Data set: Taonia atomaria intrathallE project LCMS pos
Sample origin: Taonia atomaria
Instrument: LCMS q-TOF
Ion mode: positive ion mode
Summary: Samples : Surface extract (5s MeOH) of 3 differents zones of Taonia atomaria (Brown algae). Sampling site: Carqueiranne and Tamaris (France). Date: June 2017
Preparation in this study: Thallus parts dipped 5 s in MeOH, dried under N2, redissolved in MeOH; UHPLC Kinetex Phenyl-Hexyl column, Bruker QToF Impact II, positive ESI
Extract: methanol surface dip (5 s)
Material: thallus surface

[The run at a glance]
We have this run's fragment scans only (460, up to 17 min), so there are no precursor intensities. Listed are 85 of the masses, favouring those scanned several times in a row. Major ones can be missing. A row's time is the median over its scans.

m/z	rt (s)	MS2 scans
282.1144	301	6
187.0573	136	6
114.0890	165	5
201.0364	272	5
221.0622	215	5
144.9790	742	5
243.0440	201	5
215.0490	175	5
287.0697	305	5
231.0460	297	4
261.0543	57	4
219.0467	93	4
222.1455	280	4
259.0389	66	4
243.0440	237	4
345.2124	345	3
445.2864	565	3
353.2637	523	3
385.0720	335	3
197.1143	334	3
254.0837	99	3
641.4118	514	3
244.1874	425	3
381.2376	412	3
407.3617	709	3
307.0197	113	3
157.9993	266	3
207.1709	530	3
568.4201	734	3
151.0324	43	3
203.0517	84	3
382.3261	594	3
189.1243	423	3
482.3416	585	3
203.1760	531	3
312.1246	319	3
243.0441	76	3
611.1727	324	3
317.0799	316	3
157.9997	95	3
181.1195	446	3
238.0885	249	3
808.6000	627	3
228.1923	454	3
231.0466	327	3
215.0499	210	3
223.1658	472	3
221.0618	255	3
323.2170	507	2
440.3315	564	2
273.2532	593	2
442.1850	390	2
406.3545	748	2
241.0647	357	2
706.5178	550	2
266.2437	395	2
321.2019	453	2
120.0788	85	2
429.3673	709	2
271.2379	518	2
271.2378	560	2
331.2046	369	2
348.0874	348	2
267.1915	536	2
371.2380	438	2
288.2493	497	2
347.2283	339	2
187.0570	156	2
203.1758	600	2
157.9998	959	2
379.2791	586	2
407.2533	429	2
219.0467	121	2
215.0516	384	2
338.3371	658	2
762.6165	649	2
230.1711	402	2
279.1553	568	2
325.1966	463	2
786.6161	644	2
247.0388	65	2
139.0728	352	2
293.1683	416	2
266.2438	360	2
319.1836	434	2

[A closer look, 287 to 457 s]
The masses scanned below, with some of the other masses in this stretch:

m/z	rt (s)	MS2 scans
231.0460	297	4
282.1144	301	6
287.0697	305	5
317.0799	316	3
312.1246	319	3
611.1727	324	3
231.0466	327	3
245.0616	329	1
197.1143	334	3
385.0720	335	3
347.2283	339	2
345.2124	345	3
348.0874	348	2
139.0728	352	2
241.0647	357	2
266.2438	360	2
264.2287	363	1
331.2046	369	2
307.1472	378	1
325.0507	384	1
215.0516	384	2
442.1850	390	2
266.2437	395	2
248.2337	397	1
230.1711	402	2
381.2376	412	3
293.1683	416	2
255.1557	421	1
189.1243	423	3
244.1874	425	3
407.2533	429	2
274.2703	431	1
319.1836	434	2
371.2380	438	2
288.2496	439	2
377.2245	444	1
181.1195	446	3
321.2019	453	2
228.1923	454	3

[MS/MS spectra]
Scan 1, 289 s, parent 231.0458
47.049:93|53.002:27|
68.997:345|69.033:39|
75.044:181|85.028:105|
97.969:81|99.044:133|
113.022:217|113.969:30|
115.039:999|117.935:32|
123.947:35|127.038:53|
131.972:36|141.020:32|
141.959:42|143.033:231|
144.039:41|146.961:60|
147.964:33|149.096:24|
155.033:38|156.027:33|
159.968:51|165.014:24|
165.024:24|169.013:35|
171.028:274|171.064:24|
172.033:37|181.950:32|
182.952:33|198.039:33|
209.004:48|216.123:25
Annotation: Tentative composition C9H11O7+. This spectrum alone may not be enough to confirm it.
Peak formulas, by exact mass: 47.049: C2H7O+ (C7H4O6 lost); 68.997: C3HO2+ (C6H10O5 lost); 75.044: C3H7O2+ (C6H4O5 lost); 85.028: C4H5O2+ (C5H6O5 lost); 99.044: C5H7O2+ (C4H4O5 lost); 115.039: C5H7O3+ (C4H4O4 lost); 127.038: C6H7O3+ (C3H4O4 lost); 143.033: C6H7O4+ (C3H4O3 lost); 171.028: C7H7O5+ (C2H4O2 lost)

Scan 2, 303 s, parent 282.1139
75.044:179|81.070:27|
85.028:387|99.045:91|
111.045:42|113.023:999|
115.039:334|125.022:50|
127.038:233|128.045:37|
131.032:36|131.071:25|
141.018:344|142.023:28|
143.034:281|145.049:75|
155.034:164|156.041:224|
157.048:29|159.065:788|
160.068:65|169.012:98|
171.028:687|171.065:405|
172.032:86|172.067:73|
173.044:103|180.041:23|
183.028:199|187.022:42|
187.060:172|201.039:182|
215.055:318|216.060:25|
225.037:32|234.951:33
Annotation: Tentative composition C10H20NO8+. A better scan would help confirm this.
Peak formulas, by exact mass: 75.044: C3H7O2+; 85.028: C4H5O2+ (C6H15NO6 lost); 99.045: C5H7O2+ (C5H13NO6 lost); 111.045: C6H7O2+; 113.023: C5H5O3+; 115.039: C5H7O3+ (C5H13NO5 lost); 125.022: C6H5O3+; 127.038: C6H7O3+; 141.018: C6H5O4+; 143.034: C6H7O4+; 145.049: C6H9O4+ (C4H11NO4 lost); 155.034: C7H7O4+; 156.041: C7H8O4+•; 159.065: C7H11O4+ (C3H9NO4 lost); 169.012: C7H5O5+; 171.028: C7H7O5+; 171.065: C8H11O4+; 173.044: C7H9O5+; 183.028: C8H7O5+; 187.060: C8H11O5+; 201.039: C8H9O6+; 215.055: C9H11O6+

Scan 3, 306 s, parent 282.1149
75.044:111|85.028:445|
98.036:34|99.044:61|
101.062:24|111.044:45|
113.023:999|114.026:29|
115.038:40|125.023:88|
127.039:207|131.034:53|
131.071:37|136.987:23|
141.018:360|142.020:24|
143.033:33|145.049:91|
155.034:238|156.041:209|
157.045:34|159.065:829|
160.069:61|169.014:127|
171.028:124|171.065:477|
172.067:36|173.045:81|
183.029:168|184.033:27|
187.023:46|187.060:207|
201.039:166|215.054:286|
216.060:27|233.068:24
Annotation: Likely formula C10H16O8 ([M+NH4]+, ion C10H20NO8+). A better scan would help confirm this.
Peak formulas, by exact mass: 75.044: C3H7O2+; 85.028: C4H5O2+ (C6H15NO6 lost); 99.044: C5H7O2+ (C5H13NO6 lost); 111.044: C6H7O2+; 113.023: C5H5O3+; 115.038: C5H7O3+ (C5H13NO5 lost); 125.023: C6H5O3+; 127.039: C6H7O3+; 131.034: C5H7O4+ (C5H13NO4 lost); 141.018: C6H5O4+; 145.049: C6H9O4+ (C4H11NO4 lost); 155.034: C7H7O4+; 156.041: C7H8O4+•; 159.065: C7H11O4+ (C3H9NO4 lost); 169.014: C7H5O5+; 171.028: C7H7O5+; 171.065: C8H11O4+; 173.045: C7H9O5+; 183.029: C8H7O5+; 187.023: C7H7O6+; 187.060: C8H11O5+; 201.039: C8H9O6+; 215.054: C9H11O6+

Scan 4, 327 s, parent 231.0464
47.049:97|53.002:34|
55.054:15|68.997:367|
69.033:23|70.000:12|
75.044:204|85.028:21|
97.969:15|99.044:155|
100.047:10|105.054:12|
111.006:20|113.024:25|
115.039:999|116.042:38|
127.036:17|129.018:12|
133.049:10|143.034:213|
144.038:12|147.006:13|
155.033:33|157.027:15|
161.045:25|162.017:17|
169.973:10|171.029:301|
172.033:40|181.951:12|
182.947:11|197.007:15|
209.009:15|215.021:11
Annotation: Likely formula C9H10O7 ([M+H]+, ion C9H11O7+). A better scan would help confirm this.
Peak formulas, by exact mass: 47.049: C2H7O+ (C7H4O6 lost); 68.997: C3HO2+ (C6H10O5 lost); 75.044: C3H7O2+ (C6H4O5 lost); 99.044: C5H7O2+ (C4H4O5 lost); 115.039: C5H7O3+ (C4H4O4 lost); 143.034: C6H7O4+ (C3H4O3 lost); 171.029: C7H7O5+ (C2H4O2 lost)
Ranked candidates for C9H10O7 [M+H]+: dimethyl (2S)-4-methoxy-5-oxo-2H-furan-2,3-dicarboxylate, COC(=O)C1=C(OC)C(=O)OC1C(=O)OC, p=0.10; not listed, p=0.90

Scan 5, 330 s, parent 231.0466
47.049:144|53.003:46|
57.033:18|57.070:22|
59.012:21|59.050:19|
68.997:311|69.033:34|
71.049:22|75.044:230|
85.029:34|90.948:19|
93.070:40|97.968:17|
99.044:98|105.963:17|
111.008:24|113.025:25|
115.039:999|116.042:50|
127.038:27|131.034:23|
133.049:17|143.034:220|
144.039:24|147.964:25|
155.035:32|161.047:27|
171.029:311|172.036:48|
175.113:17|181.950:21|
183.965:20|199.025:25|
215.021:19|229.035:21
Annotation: Likely formula C9H10O7 ([M+H]+, ion C9H11O7+). A better scan would help confirm this.
Peak formulas, by exact mass: 47.049: C2H7O+ (C7H4O6 lost); 53.003: C3HO+ (C6H10O6 lost); 68.997: C3HO2+ (C6H10O5 lost); 75.044: C3H7O2+ (C6H4O5 lost); 99.044: C5H7O2+ (C4H4O5 lost); 115.039: C5H7O3+ (C4H4O4 lost); 143.034: C6H7O4+ (C3H4O3 lost); 171.029: C7H7O5+ (C2H4O2 lost)
Ranked candidates for C9H10O7 [M+H]+: dimethyl (2S)-4-methoxy-5-oxo-2H-furan-2,3-dicarboxylate, COC(=O)C1=C(OC)C(=O)OC1C(=O)OC, p=0.10; not listed, p=0.90

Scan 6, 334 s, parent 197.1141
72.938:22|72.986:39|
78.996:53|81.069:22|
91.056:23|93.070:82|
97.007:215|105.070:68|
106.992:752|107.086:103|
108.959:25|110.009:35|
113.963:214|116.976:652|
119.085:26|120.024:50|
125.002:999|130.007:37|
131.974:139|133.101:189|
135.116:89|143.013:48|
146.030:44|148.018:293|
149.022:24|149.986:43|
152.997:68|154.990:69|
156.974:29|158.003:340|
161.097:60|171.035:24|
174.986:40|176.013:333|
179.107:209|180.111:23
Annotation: Tentative composition C11H17O3+. A better scan would help confirm this. Much of the strong signal is not assigned to this ion.

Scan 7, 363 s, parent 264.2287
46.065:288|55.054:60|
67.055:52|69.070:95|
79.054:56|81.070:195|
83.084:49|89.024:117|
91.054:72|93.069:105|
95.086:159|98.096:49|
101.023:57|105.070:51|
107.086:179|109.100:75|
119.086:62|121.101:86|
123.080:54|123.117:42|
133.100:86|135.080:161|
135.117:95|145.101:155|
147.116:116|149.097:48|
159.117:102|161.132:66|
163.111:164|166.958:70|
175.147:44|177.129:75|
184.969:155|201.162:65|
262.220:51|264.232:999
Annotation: Tentative composition C17H30NO+.
Peak formulas, by exact mass: 46.065: C2H8N+; 55.054: C4H7+; 67.055: C5H7+ (C12H23NO lost); 69.070: C5H9+ (C12H21NO lost); 79.054: C6H7+ (C11H23NO lost); 81.070: C6H9+ (C11H21NO lost); 91.054: C7H7+ (C10H23NO lost); 93.069: C7H9+ (C10H21NO lost); 95.086: C7H11+ (C10H19NO lost); 98.096: C6H12N+ (C11H18O lost); 105.070: C8H9+ (C9H21NO lost); 107.086: C8H11+ (C9H19NO lost); 119.086: C9H11+ (C8H19NO lost); 121.101: C9H13+ (C8H17NO lost); 123.080: C8H11O+ (C9H19N lost); 123.117: C9H15+ (C8H15NO lost); 133.100: C10H13+ (C7H17NO lost); 135.080: C9H11O+ (C8H19N lost); 135.117: C10H15+ (C7H15NO lost); 145.101: C11H13+; 147.116: C11H15+ (C6H15NO lost); 149.097: C10H13O+ (C7H17N lost); 161.132: C12H17+ (C5H13NO lost); 163.111: C11H15O+ (C6H15N lost); 264.232: precursor

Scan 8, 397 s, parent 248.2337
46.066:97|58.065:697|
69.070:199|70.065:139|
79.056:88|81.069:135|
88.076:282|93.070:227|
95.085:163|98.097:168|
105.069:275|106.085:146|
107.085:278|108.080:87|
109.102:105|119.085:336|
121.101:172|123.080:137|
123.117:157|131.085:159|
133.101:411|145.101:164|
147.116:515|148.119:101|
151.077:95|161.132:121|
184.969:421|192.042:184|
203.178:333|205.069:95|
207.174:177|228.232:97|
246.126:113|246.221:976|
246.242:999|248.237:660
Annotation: Tentative composition C17H30N+.
Peak formulas, by exact mass: 46.066: C2H8N+; 58.065: C3H8N+ (C14H22 lost); 69.070: C5H9+ (C12H21N lost); 70.065: C4H8N+ (C13H22 lost); 81.069: C6H9+ (C11H21N lost); 93.070: C7H9+ (C10H21N lost); 95.085: C7H11+ (C10H19N lost); 98.097: C6H12N+ (C11H18 lost); 105.069: C8H9+ (C9H21N lost); 107.085: C8H11+ (C9H19N lost); 108.080: C7H10N+ (C10H20 lost); 109.102: C8H13+ (C9H17N lost); 119.085: C9H11+ (C8H19N lost); 121.101: C9H13+ (C8H17N lost); 123.117: C9H15+ (C8H15N lost); 131.085: C10H11+; 133.101: C10H13+ (C7H17N lost); 147.116: C11H15+ (C6H15N lost); 161.132: C12H17+ (C5H13N lost); 248.237: precursor

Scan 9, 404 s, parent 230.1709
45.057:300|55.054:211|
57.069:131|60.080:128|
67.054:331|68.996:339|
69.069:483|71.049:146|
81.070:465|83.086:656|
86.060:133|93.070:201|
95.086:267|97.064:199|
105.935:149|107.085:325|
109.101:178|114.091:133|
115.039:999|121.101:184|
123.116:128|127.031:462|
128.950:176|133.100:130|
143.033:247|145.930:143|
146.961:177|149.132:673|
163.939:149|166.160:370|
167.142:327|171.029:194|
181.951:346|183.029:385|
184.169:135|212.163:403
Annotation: Tentative composition C12H24NO3+.
Peak formulas, by exact mass: 55.054: C4H7+ (C8H17NO3 lost); 57.069: C4H9+ (C8H15NO3 lost); 60.080: C3H10N+ (C9H14O3 lost); 67.054: C5H7+ (C7H17NO3 lost); 68.996: C3HO2+; 69.069: C5H9+ (C7H15NO3 lost); 71.049: C4H7O+ (C8H17NO2 lost); 81.070: C6H9+ (C6H15NO3 lost); 83.086: C6H11+ (C6H13NO3 lost); 86.060: C4H8NO+ (C8H16O2 lost); 93.070: C7H9+; 95.086: C7H11+ (C5H13NO3 lost); 97.064: C6H9O+ (C6H15NO2 lost); 107.085: C8H11+; 109.101: C8H13+ (C4H11NO3 lost); 114.091: C6H12NO+ (C6H12O2 lost); 115.039: C5H7O3+ (C7H17N lost); 121.101: C9H13+; 133.100: C10H13+; 149.132: C11H17+; 166.160: C11H20N+ (CH2O2 + H2O lost); 167.142: C11H19O+ (CH5NO2 lost); 184.169: C11H22NO+ (CH2O2 lost)

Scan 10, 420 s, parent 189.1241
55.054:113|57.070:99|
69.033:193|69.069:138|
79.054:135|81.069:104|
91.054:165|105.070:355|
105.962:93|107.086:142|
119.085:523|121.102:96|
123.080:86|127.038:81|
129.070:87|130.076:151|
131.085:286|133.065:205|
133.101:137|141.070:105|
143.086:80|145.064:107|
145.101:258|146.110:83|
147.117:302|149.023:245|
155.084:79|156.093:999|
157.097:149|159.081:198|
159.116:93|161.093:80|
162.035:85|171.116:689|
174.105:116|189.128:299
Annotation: Ion formula C13H17O+; adduct and structure open. A better scan would help confirm this.
Peak formulas, by exact mass: 55.054: C4H7+ (C9H10O lost); 57.070: C4H9+ (C9H8O lost); 69.033: C4H5O+ (C9H12 lost); 69.069: C5H9+ (C8H8O lost); 79.054: C6H7+ (C7H10O lost); 91.054: C7H7+ (C6H10O lost); 105.070: C8H9+ (C5H8O lost); 107.086: C8H11+ (C5H6O lost); 119.085: C9H11+ (C4H6O lost); 121.102: C9H13+ (C4H4O lost); 123.080: C8H11O+ (C5H6 lost); 129.070: C10H9+ (C3H8O lost); 131.085: C10H11+ (C3H6O lost); 133.065: C9H9O+ (C4H8 lost); 133.101: C10H13+ (C3H4O lost); 141.070: C11H9+; 143.086: C11H11+ (C2H6O lost); 145.064: C10H9O+ (C3H8 lost); 145.101: C11H13+ (C2H4O lost); 147.117: C11H15+ (C2H2O lost); 156.093: C12H12+•; 159.081: C11H11O+ (C2H6 lost); 159.116: C12H15+ (CH2O lost); 171.116: C13H15+ (H2O lost); 174.105: C12H14O+•; 189.128: precursor

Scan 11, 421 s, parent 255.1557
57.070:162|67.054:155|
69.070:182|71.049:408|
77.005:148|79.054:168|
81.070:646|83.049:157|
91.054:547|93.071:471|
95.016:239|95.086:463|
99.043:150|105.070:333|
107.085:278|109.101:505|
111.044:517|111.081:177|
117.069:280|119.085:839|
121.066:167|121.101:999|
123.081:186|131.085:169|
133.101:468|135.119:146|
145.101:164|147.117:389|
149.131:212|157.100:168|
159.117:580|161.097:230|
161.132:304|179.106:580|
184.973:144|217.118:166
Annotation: Tentative composition C14H23O4+. Another ion of the same compound would help confirm this.
Peak formulas, by exact mass: 57.070: C4H9+ (C10H14O4 lost); 67.054: C5H7+ (C9H16O4 lost); 69.070: C5H9+ (C9H14O4 lost); 71.049: C4H7O+ (C10H16O3 lost); 79.054: C6H7+ (C8H16O4 lost); 81.070: C6H9+ (C8H14O4 lost); 83.049: C5H7O+ (C9H16O3 lost); 91.054: C7H7+ (C7H16O4 lost); 93.071: C7H9+ (C7H14O4 lost); 95.086: C7H11+ (C7H12O4 lost); 99.043: C5H7O2+ (C9H16O2 lost); 105.070: C8H9+ (C6H14O4 lost); 107.085: C8H11+ (C6H12O4 lost); 109.101: C8H13+ (C6H10O4 lost); 111.044: C6H7O2+ (C8H16O2 lost); 111.081: C7H11O+ (C7H12O3 lost); 117.069: C9H9+; 119.085: C9H11+ (C5H12O4 lost); 121.101: C9H13+ (C5H10O4 lost); 123.081: C8H11O+ (C6H12O3 lost); 131.085: C10H11+; 133.101: C10H13+ (C4H10O4 lost); 145.101: C11H13+; 147.117: C11H15+ (C3H8O4 lost); 157.100: C12H13+; 159.117: C12H15+; 161.097: C11H13O+; 161.132: C12H17+ (C2H6O4 lost); 179.106: C11H15O2+ (C3H8O2 lost)

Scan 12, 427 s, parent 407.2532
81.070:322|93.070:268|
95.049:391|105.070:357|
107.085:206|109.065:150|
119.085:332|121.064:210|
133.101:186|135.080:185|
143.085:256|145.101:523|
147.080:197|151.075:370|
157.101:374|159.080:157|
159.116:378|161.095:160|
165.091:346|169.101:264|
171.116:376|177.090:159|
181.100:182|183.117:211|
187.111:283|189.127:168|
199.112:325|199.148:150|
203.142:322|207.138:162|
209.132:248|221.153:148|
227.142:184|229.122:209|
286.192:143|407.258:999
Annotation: Tentative composition C27H35O3+.
Peak formulas, by exact mass: 81.070: C6H9+; 93.070: C7H9+; 95.049: C6H7O+; 105.070: C8H9+; 107.085: C8H11+; 109.065: C7H9O+; 119.085: C9H11+; 121.064: C8H9O+; 133.101: C10H13+; 135.080: C9H11O+; 143.085: C11H11+; 145.101: C11H13+; 147.080: C10H11O+; 151.075: C9H11O2+; 157.101: C12H13+; 159.080: C11H11O+; 159.116: C12H15+; 165.091: C10H13O2+; 169.101: C13H13+; 171.116: C13H15+; 181.100: C14H13+; 183.117: C14H15+; 187.111: C13H15O+; 189.127: C13H17O+; 199.112: C14H15O+; 199.148: C15H19+; 203.142: C14H19O+; 207.138: C13H19O2+; 209.132: C16H17+ (C11H18O3 lost); 221.153: C14H21O2+ (C13H14O lost); 229.122: C15H17O2+ (C12H18O lost); 286.192: C19H26O2+•; 407.258: precursor

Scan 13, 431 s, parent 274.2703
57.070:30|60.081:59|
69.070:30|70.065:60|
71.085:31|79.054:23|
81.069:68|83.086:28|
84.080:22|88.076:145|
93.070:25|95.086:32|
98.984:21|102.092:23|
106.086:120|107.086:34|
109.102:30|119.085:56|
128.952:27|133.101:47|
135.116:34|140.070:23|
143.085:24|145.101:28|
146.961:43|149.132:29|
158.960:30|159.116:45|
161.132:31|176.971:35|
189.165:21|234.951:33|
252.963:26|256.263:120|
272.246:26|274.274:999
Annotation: Tentatively Lauryldiethanolamine, CCCCCCCCCCCCN(CCO)CCO or a related isomer (C16H35NO2, [M+H]+). A better scan would help confirm this.
Peak formulas, by exact mass: 57.070: C4H9+; 60.081: C3H10N+; 69.070: C5H9+; 70.065: C4H8N+; 71.085: C5H11+; 79.054: C6H7+; 83.086: C6H11+; 84.080: C5H10N+; 88.076: C4H10NO+ (C12H26O lost); 93.070: C7H9+; 95.086: C7H11+; 102.092: C5H12NO+ (C11H24O lost); 106.086: C4H12NO2+ (C12H24 lost); 107.086: C8H11+; 109.102: C8H13+; 135.116: C10H15+; 149.132: C11H17+; 256.263: C16H34NO+ (H2O lost); 274.274: precursor
Ranked candidates: Lauryldiethanolamine, CCCCCCCCCCCCN(CCO)CCO as [M+H]+, p=0.37; Palmitic acid, CCCCCCCCCCCCCCCC(=O)O as [M+NH4]+, p=0.05; not listed, p=0.58

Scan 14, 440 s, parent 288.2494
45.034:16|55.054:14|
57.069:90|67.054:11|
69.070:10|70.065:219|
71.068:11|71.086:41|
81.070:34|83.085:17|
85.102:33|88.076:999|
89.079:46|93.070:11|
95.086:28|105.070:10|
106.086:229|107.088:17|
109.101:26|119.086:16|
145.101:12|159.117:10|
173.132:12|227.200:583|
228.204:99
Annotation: Tentatively Lauryl diethanolamide, CCCCCCCCCCCC(=O)N(CCO)CCO or a related isomer (C16H33NO3, [M+H]+). Likely class: Fatty Acyls.
Peak formulas, by exact mass: 57.069: C4H9+; 70.065: C4H8N+; 71.086: C5H11+; 88.076: C4H10NO+; 106.086: C4H12NO2+ (C12H22O lost); 227.200: C14H27O2+ (C2H7NO lost)

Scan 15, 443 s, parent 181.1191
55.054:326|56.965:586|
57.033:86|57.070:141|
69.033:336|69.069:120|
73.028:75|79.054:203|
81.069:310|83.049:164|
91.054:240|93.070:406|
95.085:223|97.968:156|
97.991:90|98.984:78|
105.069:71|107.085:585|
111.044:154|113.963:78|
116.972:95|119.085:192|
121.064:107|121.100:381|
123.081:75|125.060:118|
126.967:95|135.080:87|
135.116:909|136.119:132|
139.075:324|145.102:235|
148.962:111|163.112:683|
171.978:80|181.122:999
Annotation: Likely Dihydroactinidiolide, CC1(C)CCCC2(C)OC(=O)C=C12 (C11H16O2, [M+H]+). A better scan would help confirm this.
Peak formulas, by exact mass: 55.054: C4H7+ (C7H10O2 lost); 57.033: C3H5O+ (C8H12O lost); 57.070: C4H9+ (C7H8O2 lost); 69.033: C4H5O+ (C7H12O lost); 69.069: C5H9+ (C6H8O2 lost); 73.028: C3H5O2+ (C8H12 lost); 79.054: C6H7+ (C5H10O2 lost); 81.069: C6H9+ (C5H8O2 lost); 83.049: C5H7O+ (C6H10O lost); 91.054: C7H7+ (C4H10O2 lost); 93.070: C7H9+ (C4H8O2 lost); 95.085: C7H11+ (C4H6O2 lost); 105.069: C8H9+ (C3H8O2 lost); 107.085: C8H11+ (C3H6O2 lost); 111.044: C6H7O2+ (C5H10 lost); 119.085: C9H11+ (C2H6O2 lost); 121.100: C9H13+ (C2H4O2 lost); 123.081: C8H11O+ (C3H6O lost); 125.060: C7H9O2+ (C4H8 lost); 135.080: C9H11O+ (C2H6O lost); 135.116: C10H15+ (CH2O2 lost); 139.075: C8H11O2+ (C3H6 lost); 145.102: C11H13+ (2 H2O lost); 163.112: C11H15O+ (H2O lost); 181.122: precursor
Ranked candidates for C11H16O2 [M+H]+: Dihydroactinidiolide, CC1(C)CCCC2(C)OC(=O)C=C12, p=0.76; not listed, p=0.24

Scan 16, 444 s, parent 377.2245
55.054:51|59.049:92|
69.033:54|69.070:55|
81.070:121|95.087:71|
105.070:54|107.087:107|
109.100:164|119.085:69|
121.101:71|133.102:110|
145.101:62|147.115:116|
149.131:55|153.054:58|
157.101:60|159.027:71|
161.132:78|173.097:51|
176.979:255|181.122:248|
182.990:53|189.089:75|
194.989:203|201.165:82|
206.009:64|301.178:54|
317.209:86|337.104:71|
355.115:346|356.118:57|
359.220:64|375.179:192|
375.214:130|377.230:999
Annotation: Tentative composition C20H34NaO5+. This spectrum alone may not be enough to confirm it.

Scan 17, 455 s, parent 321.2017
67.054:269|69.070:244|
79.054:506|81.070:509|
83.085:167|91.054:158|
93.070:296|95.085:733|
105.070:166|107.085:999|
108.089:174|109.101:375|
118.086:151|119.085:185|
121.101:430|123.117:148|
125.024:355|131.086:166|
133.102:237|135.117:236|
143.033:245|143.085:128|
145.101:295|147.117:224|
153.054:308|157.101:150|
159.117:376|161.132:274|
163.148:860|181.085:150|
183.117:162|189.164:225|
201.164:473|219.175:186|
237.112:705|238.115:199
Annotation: Tentative composition C19H29O4+.
Peak formulas, by exact mass: 67.054: C5H7+; 69.070: C5H9+; 79.054: C6H7+; 81.070: C6H9+; 83.085: C6H11+; 91.054: C7H7+; 93.070: C7H9+; 95.085: C7H11+; 105.070: C8H9+; 107.085: C8H11+; 109.101: C8H13+; 119.085: C9H11+; 121.101: C9H13+; 123.117: C9H15+ (C10H14O4 lost); 125.024: C6H5O3+ (C13H24O lost); 131.086: C10H11+ (C9H18O4 lost); 135.117: C10H15+ (C9H14O4 lost); 143.085: C11H11+ (C8H18O4 lost); 145.101: C11H13+ (C8H16O4 lost); 147.117: C11H15+ (C8H14O4 lost); 153.054: C8H9O3+ (C11H20O lost); 157.101: C12H13+ (C7H16O4 lost); 159.117: C12H15+ (C7H14O4 lost); 161.132: C12H17+ (C7H12O4 lost); 163.148: C12H19+ (C7H10O4 lost); 181.085: C10H13O3+ (C9H16O lost); 189.164: C14H21+ (C5H8O4 lost); 201.164: C15H21+ (C4H8O4 lost); 219.175: C15H23O+ (C4H6O3 lost); 237.112: C13H17O4+ (C6H12 lost)

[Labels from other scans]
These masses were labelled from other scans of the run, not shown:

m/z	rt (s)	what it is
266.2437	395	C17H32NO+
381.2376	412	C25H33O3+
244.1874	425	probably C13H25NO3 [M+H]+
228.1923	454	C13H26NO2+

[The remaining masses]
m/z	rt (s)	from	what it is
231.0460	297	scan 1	tentatively C9H11O7+
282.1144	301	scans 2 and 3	probably C10H16O8 [M+NH4]+
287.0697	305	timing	probably [M+Na]+ of the molecule that gives 282.1144 (C10H16O8)
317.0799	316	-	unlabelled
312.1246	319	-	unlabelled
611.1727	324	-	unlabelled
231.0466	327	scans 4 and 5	probably C9H10O7 [M+H]+
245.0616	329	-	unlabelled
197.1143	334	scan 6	tentatively C11H17O3+ (the spectrum may be mixed)
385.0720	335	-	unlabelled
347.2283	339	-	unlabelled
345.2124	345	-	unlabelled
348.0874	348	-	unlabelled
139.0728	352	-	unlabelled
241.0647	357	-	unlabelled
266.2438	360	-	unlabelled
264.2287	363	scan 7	tentatively C17H30NO+
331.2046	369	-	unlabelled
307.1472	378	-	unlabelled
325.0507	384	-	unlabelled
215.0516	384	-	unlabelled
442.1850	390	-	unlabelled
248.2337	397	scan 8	tentatively C17H30N+
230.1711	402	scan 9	tentatively C12H24NO3+
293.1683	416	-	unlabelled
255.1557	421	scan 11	tentatively C14H23O4+
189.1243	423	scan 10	probably C13H17O+
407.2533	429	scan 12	tentatively C27H35O3+
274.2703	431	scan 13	tentatively Lauryldiethanolamine or an isomer, C16H35NO2 [M+H]+, usually a lab contaminant
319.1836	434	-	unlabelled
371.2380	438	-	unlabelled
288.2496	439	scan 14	tentatively Lauryl diethanolamide or an isomer, C16H33NO3 [M+H]+, usually a lab contaminant
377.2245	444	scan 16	tentatively C20H34NaO5+
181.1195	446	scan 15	likely Dihydroactinidiolide, C11H16O2 [M+H]+
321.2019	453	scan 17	tentatively C19H29O4+

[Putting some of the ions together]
- At 301 s, 2 masses probably come from one molecule, C10H16O8: 282.1144 [M+NH4]+ and 287.0697 [M+Na]+.